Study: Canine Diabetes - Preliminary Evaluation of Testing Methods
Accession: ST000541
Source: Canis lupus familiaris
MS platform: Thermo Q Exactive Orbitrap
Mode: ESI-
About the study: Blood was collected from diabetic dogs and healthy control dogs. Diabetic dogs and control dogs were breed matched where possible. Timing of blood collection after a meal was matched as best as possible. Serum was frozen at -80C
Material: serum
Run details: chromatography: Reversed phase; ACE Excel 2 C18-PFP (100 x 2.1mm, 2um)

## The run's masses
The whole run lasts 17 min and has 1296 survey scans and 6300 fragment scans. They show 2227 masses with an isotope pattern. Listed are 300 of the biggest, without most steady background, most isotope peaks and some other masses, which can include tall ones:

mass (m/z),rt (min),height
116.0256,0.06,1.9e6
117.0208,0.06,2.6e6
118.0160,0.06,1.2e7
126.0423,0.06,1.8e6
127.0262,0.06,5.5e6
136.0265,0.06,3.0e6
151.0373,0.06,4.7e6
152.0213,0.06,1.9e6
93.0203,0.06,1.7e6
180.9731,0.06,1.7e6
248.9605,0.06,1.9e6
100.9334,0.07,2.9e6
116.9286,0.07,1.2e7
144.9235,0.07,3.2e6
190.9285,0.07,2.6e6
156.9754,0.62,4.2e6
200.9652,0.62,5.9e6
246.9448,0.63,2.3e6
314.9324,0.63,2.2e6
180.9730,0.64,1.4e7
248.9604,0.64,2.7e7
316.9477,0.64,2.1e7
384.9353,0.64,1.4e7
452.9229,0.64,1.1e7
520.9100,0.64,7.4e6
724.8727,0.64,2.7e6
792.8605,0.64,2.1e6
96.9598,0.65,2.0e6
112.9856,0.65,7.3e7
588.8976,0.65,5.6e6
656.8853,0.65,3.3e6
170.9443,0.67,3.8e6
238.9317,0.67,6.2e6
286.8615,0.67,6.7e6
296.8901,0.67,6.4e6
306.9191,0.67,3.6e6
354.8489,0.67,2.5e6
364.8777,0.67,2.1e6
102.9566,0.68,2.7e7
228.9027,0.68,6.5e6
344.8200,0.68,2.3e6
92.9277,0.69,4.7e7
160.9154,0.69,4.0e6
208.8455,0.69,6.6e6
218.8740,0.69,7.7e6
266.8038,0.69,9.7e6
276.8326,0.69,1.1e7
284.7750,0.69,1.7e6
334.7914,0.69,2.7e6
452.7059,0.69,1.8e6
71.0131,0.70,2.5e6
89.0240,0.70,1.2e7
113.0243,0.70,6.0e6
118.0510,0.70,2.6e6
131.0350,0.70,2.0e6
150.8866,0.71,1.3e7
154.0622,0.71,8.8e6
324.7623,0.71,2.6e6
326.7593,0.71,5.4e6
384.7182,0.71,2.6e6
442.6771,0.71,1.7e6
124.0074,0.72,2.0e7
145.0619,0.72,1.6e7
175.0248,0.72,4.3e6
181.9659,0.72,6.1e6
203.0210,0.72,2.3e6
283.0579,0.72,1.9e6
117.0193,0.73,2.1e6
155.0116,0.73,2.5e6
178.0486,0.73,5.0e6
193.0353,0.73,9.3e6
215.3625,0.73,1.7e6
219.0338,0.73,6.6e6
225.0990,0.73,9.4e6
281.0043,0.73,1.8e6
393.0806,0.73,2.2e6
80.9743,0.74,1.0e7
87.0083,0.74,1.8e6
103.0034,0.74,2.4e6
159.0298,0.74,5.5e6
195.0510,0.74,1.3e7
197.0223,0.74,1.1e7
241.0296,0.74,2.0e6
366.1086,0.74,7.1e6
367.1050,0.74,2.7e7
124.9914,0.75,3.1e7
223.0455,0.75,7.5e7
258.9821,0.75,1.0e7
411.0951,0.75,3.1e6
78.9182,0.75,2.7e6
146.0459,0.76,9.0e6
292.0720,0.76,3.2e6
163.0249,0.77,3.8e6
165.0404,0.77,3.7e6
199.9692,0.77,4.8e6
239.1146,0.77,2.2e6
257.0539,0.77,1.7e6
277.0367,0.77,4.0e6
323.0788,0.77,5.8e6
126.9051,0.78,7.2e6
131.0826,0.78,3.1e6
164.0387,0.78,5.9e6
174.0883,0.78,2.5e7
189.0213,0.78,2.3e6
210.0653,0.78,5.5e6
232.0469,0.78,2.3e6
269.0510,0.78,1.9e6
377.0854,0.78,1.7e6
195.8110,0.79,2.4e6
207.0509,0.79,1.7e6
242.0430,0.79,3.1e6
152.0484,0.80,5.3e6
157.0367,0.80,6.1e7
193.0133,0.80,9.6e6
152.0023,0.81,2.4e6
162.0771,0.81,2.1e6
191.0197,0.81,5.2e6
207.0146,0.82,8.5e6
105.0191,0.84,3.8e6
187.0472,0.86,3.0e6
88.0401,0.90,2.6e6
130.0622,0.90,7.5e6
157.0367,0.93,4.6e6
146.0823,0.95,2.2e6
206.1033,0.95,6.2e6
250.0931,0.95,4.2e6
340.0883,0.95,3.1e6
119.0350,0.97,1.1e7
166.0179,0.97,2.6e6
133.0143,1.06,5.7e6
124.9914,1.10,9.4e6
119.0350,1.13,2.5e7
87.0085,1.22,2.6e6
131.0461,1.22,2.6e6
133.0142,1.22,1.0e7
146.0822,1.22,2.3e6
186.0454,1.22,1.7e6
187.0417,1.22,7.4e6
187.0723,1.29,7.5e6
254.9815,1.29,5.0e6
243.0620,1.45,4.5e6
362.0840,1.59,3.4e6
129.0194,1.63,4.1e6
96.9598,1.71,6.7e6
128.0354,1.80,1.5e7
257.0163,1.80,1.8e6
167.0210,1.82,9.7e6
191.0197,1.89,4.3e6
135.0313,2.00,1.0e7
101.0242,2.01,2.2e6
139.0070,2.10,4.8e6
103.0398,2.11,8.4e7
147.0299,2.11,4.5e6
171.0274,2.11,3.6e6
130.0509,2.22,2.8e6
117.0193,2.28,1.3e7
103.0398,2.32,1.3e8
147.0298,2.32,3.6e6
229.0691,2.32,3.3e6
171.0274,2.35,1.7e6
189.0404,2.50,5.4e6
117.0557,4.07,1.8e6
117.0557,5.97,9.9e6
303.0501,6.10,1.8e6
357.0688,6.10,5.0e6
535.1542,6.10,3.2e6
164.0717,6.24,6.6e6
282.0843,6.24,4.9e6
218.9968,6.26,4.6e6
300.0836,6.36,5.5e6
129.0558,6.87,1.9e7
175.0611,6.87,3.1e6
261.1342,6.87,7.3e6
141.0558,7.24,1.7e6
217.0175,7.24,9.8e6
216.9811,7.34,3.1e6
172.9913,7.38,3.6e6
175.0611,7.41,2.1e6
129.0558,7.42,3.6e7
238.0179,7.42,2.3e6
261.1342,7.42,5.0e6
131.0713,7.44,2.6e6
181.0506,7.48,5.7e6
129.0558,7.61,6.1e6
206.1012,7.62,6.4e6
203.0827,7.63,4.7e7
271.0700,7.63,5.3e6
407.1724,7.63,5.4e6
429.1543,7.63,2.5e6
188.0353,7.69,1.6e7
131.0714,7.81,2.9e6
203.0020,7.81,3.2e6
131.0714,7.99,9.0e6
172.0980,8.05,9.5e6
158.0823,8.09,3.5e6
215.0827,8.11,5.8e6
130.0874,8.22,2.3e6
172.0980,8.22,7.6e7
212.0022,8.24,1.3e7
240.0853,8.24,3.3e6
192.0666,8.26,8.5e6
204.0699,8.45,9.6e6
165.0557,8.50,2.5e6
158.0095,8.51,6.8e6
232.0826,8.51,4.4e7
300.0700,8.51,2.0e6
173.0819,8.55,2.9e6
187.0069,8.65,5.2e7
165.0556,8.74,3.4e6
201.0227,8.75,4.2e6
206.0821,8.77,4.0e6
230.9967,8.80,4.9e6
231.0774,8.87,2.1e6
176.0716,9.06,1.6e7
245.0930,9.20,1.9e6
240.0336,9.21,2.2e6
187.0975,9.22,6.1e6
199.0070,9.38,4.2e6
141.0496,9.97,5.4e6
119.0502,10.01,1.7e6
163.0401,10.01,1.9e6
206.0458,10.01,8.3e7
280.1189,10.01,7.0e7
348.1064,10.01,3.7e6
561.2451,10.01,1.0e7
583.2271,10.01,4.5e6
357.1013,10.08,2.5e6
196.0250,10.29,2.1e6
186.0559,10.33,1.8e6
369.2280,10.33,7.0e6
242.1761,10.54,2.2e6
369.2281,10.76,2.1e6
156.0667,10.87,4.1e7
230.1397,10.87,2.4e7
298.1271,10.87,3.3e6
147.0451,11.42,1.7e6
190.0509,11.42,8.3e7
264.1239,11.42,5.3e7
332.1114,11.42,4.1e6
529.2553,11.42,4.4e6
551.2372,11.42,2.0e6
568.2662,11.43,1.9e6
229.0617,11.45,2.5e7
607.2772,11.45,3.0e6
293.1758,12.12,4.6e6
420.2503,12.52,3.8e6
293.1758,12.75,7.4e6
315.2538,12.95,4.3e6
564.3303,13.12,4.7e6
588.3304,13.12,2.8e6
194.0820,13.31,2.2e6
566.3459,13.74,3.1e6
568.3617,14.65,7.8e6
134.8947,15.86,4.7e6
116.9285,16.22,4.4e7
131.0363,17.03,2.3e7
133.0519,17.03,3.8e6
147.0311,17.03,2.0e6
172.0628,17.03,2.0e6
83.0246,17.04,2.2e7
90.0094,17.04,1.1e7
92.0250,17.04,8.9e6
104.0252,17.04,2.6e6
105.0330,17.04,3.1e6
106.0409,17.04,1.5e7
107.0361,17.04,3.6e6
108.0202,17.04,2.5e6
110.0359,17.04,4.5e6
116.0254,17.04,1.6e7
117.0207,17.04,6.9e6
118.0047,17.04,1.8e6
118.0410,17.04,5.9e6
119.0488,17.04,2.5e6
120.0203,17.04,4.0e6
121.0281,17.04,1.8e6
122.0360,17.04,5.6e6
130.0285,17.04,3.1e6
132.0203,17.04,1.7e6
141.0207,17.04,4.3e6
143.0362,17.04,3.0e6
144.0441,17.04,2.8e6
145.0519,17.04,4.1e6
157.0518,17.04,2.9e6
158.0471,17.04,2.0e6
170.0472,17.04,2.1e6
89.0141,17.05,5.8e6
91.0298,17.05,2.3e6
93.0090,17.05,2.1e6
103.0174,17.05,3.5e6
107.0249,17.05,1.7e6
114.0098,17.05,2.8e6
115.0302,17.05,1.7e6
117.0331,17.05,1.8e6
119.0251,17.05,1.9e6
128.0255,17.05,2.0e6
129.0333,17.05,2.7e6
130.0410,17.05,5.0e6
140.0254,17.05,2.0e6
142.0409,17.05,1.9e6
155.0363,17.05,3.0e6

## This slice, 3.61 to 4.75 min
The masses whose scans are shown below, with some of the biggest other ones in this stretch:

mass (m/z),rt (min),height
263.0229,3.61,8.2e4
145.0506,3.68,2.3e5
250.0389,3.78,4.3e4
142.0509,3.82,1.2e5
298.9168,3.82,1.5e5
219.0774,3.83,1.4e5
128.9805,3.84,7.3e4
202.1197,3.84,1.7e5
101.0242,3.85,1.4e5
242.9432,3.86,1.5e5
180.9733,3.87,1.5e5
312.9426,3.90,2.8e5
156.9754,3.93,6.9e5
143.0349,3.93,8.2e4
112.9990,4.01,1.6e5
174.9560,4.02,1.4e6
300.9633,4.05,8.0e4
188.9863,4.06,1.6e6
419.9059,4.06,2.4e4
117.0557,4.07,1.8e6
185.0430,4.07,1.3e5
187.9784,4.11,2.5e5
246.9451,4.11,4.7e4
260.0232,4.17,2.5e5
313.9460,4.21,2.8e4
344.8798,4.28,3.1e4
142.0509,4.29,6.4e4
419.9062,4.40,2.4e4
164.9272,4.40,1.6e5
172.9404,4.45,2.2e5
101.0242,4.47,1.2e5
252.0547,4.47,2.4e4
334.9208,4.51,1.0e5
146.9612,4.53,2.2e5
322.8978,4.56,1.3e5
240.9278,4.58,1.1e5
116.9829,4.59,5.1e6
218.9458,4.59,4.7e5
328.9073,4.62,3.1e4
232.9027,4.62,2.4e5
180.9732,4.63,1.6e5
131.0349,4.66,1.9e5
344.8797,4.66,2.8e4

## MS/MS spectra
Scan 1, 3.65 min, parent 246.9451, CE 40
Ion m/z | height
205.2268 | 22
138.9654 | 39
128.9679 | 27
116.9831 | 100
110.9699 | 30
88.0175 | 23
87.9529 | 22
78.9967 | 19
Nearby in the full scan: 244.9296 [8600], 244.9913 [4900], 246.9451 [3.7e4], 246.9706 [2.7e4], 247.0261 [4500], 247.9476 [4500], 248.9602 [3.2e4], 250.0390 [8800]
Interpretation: Reads as inorganic or metal-containing ion. Estimated probability 0.65.

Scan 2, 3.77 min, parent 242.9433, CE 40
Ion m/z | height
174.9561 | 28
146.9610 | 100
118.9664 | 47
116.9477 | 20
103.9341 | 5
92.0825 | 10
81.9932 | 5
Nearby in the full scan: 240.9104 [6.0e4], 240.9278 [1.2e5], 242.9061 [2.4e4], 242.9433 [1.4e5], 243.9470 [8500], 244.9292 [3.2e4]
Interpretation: Reads as inorganic or metal-containing ion. Estimated probability 0.80.

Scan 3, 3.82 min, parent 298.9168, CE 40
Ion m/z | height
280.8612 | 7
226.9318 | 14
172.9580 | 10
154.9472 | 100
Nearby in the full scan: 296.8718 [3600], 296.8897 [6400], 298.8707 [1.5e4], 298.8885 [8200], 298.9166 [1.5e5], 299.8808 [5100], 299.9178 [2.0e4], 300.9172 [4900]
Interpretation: Reads as inorganic or metal-containing ion. Estimated probability 0.80.

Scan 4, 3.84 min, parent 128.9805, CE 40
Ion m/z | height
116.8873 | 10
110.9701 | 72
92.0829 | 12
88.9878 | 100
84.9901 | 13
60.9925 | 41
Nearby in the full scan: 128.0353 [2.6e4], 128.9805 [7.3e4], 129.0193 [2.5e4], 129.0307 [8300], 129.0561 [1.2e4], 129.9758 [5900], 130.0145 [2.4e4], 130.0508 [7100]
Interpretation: Neutral losses: H2O to 110.9701, CO2 to 84.9901. No formula scored well. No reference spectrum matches.

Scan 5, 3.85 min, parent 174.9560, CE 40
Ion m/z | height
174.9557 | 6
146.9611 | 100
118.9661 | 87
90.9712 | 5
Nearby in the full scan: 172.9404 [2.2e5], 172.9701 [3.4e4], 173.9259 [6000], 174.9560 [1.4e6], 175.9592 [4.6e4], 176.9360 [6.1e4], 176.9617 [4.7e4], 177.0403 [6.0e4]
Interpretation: Likely calcium adduct ion: CaC3H3O6-. Estimated probability 0.89.

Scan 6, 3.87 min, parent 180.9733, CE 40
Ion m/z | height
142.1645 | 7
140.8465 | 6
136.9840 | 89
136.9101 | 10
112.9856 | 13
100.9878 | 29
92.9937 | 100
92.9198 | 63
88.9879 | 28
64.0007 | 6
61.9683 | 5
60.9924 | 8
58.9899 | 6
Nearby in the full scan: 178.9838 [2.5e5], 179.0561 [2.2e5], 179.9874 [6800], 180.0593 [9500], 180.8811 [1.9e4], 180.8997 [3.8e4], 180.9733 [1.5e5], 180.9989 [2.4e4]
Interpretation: Reads as inorganic or metal-containing ion. Estimated probability 0.80.

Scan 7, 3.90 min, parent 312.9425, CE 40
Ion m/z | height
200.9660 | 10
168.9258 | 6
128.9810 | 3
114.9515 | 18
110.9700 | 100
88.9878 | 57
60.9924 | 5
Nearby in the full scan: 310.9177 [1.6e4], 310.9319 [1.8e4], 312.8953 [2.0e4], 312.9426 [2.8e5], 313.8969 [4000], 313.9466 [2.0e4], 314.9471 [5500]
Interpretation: Reads as inorganic or metal-containing ion. Estimated probability 0.80.

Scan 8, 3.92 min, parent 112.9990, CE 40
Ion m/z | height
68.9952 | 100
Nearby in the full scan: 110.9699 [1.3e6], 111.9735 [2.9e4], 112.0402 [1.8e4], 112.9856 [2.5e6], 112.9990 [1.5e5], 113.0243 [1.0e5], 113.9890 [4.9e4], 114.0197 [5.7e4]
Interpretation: Ion formula C3HN2O3-; adduct and structure open. Some main peaks are unassigned, so the spectrum may be mixed. The spectrum may be mixed.

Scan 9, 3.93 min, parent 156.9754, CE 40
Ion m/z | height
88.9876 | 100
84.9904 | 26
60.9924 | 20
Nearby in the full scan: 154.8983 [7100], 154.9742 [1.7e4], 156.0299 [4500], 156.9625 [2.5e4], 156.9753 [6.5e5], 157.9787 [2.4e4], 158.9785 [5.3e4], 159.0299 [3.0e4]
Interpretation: Likely magnesium adduct ion: MgC5H2O3Na-. Estimated probability 0.51.

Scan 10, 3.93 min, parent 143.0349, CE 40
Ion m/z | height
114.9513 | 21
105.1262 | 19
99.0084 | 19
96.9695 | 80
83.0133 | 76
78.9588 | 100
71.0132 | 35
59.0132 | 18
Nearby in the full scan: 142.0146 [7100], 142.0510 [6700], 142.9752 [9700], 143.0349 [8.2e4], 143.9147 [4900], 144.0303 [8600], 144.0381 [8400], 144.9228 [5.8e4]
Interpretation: Ion formula C6H7O4-; adduct and structure open. Some main peaks are unassigned, so the spectrum may be mixed.

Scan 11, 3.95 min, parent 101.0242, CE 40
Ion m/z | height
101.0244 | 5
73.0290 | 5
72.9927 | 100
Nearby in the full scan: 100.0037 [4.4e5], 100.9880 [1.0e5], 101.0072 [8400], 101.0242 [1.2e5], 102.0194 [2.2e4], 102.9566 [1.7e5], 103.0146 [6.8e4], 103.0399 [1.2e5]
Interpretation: Ion formula probably C4H5O3-. Estimated probability 0.67.
Peak assignments:
- 101.0244 C4H5O3- precursor
- 73.0290 C3H5O2- (loss of CO)
- 72.9927 C2HO3- (loss of C2H4)

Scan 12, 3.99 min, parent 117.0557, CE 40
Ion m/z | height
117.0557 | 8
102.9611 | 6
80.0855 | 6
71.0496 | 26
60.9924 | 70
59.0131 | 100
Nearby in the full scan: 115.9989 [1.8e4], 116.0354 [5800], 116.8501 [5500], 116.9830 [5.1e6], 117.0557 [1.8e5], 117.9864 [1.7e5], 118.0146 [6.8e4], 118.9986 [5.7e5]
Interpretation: Ion formula C5H9O3-; adduct and structure open. Estimated probability 1.00.
Peak assignments:
- 117.0557 C5H9O3- precursor
- 71.0496 C4H7O- (loss of CH2O2)
- 60.9924 CHO3- (loss of C4H8)
- 59.0131 C2H3O2- (loss of C3H6O)

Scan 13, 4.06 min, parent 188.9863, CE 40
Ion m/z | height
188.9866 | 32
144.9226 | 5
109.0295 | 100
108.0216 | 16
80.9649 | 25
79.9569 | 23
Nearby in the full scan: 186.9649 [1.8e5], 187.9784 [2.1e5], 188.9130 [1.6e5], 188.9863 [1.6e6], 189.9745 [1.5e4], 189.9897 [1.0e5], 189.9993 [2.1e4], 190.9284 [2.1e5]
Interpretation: C6H5O5S-; most likely C6H6O5S as [M-H]-. No structure assigned. Estimated probability 0.97.
Peak assignments:
- 188.9866 C6H5O5S- precursor
- 109.0295 C6H5O2- (loss of SO3)
- 108.0216 C6H4O2-•
- 80.9649 HO3S-
Structure candidates for C6H6O5S [M-H]-, most likely first:
- Pyrocatechol sulfate, O=S(=O)(O)Oc1ccccc1O 29%
- Quinol sulfate, O=S(=O)(O)Oc1ccc(O)cc1 5%
- other 66%

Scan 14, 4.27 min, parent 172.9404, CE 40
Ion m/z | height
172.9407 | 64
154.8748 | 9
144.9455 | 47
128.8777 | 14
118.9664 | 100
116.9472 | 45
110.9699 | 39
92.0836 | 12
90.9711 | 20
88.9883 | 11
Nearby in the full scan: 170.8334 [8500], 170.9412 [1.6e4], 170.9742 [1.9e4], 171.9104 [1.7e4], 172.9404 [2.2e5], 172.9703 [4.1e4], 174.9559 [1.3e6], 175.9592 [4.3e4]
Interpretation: Reads as inorganic or metal-containing ion. Estimated probability 0.80.

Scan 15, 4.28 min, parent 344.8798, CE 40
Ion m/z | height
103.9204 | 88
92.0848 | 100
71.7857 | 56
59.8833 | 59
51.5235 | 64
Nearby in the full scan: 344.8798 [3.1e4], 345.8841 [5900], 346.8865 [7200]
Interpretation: Reads as inorganic or metal-containing ion. A better scan would help confirm this. Estimated probability 0.78.

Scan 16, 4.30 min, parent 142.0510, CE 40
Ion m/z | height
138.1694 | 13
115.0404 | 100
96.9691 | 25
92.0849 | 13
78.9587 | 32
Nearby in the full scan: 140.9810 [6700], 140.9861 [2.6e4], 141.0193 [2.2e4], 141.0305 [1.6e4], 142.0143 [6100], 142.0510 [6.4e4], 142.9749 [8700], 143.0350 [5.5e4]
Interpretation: C6H8NO3-; most likely C6H9NO3 as [M-H]-. No structure assigned. Estimated probability 0.84.
Peak assignments:
- 115.0404 C5H7O3- (loss of HCN)

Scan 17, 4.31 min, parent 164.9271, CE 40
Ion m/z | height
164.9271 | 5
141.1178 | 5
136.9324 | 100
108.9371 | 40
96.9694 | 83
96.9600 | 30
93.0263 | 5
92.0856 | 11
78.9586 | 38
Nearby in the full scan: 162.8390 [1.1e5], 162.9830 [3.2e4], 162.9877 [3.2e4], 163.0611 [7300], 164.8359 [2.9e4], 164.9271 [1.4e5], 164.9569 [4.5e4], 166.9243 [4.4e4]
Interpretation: Reads as inorganic or metal-containing ion. Estimated probability 0.80.

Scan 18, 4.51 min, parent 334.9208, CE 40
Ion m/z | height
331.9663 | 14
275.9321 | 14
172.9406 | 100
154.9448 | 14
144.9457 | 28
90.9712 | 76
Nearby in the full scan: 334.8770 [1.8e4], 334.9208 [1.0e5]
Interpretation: Reads as inorganic or metal-containing ion. Estimated probability 0.80.

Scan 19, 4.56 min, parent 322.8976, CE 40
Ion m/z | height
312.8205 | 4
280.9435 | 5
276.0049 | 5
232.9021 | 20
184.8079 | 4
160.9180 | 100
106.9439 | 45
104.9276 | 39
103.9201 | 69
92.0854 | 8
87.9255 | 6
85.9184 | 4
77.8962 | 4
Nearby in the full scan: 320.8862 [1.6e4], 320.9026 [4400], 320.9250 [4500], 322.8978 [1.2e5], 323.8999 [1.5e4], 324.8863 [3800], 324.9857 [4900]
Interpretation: Reads as inorganic or metal-containing ion. Estimated probability 0.80.

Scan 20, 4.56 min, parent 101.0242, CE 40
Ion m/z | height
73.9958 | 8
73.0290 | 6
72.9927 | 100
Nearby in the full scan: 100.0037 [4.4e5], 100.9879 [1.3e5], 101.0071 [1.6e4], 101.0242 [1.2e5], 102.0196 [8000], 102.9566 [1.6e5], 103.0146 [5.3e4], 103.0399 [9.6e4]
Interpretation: Ion formula probably C4H5O3-. Estimated probability 0.67. The spectrum may be mixed.
Peak assignments:
- 73.0290 C3H5O2- (loss of CO)
- 72.9927 C2HO3- (loss of C2H4)

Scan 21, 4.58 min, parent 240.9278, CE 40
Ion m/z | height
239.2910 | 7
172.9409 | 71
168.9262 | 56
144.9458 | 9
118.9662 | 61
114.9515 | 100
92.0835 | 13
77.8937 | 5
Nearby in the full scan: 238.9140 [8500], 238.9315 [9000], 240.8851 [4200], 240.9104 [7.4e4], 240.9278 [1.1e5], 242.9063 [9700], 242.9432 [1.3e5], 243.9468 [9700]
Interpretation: Reads as inorganic or metal-containing ion. Estimated probability 0.80.

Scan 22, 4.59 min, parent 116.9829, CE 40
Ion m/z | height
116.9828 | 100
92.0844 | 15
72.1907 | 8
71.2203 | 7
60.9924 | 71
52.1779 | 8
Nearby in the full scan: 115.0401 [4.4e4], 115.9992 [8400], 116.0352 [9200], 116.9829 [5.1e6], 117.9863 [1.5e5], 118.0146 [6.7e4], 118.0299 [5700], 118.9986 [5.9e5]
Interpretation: C3HO5-; most likely C3H2O5 as [M-H]-. No structure assigned. Estimated probability 0.99. Likely class: Carboxylic acids and derivatives.
Peak assignments:
- 116.9828 C3HO5- precursor
- 60.9924 CHO3- (loss of C2O2)
Structure candidates for C3H2O5 [M-H]-, most likely first:
- carboxy 2-oxoacetate, O=CC(=O)OC(=O)O 15%
- O=C1OC(=O)C(O)O1 (in silico) 14%
- 3,3-dihydroxyoxetane-2,4-dione, O=C1OC(=O)C1(O)O 4%
- other 67%

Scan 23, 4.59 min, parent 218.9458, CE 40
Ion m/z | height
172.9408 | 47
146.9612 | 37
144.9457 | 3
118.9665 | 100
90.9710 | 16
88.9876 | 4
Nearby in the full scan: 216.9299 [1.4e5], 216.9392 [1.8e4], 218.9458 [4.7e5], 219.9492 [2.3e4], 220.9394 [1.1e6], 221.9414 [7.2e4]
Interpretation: Reads as inorganic or metal-containing ion. Estimated probability 0.80.

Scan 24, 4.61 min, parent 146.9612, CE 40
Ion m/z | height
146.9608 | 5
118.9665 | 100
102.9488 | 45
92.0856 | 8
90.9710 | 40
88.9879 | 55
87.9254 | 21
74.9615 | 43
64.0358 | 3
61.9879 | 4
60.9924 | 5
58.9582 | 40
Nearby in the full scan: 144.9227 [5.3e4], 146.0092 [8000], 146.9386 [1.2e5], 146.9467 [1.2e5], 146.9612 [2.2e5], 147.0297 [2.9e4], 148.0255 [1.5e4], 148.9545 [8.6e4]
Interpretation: Reads as inorganic or metal-containing ion. Estimated probability 0.80. The spectrum may be mixed.

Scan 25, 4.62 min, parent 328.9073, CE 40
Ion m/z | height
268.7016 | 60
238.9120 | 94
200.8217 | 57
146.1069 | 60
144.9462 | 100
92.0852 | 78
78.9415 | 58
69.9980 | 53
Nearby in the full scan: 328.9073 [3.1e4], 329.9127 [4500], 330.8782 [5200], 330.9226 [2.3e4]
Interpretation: Reads as inorganic or metal-containing ion. Estimated probability 0.65.

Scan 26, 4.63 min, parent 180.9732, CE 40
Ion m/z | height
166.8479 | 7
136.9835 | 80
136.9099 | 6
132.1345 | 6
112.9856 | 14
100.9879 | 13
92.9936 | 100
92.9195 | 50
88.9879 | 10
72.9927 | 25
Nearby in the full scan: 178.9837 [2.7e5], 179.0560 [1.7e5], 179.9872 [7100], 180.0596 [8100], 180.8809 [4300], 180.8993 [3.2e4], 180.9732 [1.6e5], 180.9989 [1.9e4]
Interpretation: Reads as inorganic or metal-containing ion. Estimated probability 0.80.

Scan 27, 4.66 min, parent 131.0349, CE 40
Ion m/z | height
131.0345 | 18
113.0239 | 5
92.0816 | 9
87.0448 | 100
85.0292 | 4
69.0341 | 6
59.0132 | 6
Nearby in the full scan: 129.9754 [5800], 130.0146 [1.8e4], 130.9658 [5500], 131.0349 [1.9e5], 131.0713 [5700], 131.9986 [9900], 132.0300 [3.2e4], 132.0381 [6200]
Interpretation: Ion formula C5H7O4-; adduct and structure open. Estimated probability 1.00.
Peak assignments:
- 131.0345 C5H7O4- precursor
- 113.0239 C5H5O3- (loss of H2O)
- 87.0448 C4H7O2- (loss of CO2)
- 85.0292 C4H5O2- (loss of CH2O2)
- 69.0341 C4H5O- (loss of CH2O3)
- 59.0132 C2H3O2- (loss of C3H4O2)

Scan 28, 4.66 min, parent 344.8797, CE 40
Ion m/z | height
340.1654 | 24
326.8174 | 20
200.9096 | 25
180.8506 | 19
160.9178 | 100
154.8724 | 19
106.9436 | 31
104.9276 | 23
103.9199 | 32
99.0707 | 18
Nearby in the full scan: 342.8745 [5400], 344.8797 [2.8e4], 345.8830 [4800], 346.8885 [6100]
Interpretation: Reads as inorganic or metal-containing ion. Estimated probability 0.80.

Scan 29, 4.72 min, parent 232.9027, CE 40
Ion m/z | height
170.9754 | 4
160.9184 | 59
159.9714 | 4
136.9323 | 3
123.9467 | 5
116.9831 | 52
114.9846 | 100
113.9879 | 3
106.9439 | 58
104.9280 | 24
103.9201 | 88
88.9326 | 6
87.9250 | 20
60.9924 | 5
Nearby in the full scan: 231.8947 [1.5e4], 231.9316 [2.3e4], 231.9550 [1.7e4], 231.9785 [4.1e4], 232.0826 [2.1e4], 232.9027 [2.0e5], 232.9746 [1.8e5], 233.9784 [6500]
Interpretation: Reads as inorganic or metal-containing ion. Estimated probability 0.80.

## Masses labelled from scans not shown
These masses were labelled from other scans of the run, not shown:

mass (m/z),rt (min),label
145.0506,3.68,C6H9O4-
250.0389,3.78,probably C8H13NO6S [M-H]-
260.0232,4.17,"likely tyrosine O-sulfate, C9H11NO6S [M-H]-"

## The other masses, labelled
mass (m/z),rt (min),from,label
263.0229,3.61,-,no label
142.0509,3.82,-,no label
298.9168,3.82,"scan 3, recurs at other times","probably an inorganic or metal-containing ion (perhaps background, or a peak's tail)"
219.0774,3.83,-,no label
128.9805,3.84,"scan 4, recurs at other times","no label (perhaps background, or a peak's tail)"
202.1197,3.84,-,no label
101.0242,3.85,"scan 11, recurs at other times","tentatively C4H5O3- (perhaps background, or a peak's tail)"
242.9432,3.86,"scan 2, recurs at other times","probably an inorganic or metal-containing ion (perhaps background, or a peak's tail)"
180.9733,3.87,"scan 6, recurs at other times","probably an inorganic or metal-containing ion (perhaps background, or a peak's tail)"
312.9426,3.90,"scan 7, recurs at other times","probably an inorganic or metal-containing ion (perhaps background, or a peak's tail)"
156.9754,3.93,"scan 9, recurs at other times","probably a magnesium adduct ion (perhaps background, or a peak's tail)"
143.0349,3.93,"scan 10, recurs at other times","probably C6H7O4- (the spectrum may be mixed) (perhaps background, or a peak's tail)"
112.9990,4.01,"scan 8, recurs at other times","probably C3HN2O3- (the spectrum may be mixed) (perhaps background, or a peak's tail)"
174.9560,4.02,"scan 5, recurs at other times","probably a calcium adduct ion (perhaps background, or a peak's tail)"
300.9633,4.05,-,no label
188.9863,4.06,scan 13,probably C6H6O5S [M-H]-
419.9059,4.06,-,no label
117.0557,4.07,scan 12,C5H9O3-
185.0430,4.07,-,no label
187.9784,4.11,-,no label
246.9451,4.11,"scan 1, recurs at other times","probably an inorganic or metal-containing ion (perhaps background, or a peak's tail)"
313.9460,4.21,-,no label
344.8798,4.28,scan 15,probably an inorganic or metal-containing ion
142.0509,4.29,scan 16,probably C6H9NO3 [M-H]-
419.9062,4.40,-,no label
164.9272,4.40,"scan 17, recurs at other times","probably an inorganic or metal-containing ion (perhaps background, or a peak's tail)"
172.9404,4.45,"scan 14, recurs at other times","probably an inorganic or metal-containing ion (perhaps background, or a peak's tail)"
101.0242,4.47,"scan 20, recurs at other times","tentatively C4H5O3- (the spectrum may be mixed) (perhaps background, or a peak's tail)"
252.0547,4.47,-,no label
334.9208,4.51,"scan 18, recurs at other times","probably an inorganic or metal-containing ion (perhaps background, or a peak's tail)"
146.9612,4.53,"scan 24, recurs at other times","probably an inorganic or metal-containing ion (perhaps background, or a peak's tail)"
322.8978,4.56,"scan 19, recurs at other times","probably an inorganic or metal-containing ion (perhaps background, or a peak's tail)"
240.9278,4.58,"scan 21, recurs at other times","probably an inorganic or metal-containing ion (perhaps background, or a peak's tail)"
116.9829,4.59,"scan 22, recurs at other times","probably C3H2O5 [M-H]- (perhaps background, or a peak's tail)"
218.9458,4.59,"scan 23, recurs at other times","probably an inorganic or metal-containing ion (perhaps background, or a peak's tail)"
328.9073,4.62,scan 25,probably an inorganic or metal-containing ion
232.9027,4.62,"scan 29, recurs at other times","probably an inorganic or metal-containing ion (perhaps background, or a peak's tail)"
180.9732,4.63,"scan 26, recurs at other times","probably an inorganic or metal-containing ion (perhaps background, or a peak's tail)"
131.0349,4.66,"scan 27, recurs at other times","C5H7O4- (perhaps background, or a peak's tail)"
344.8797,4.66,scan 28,probably an inorganic or metal-containing ion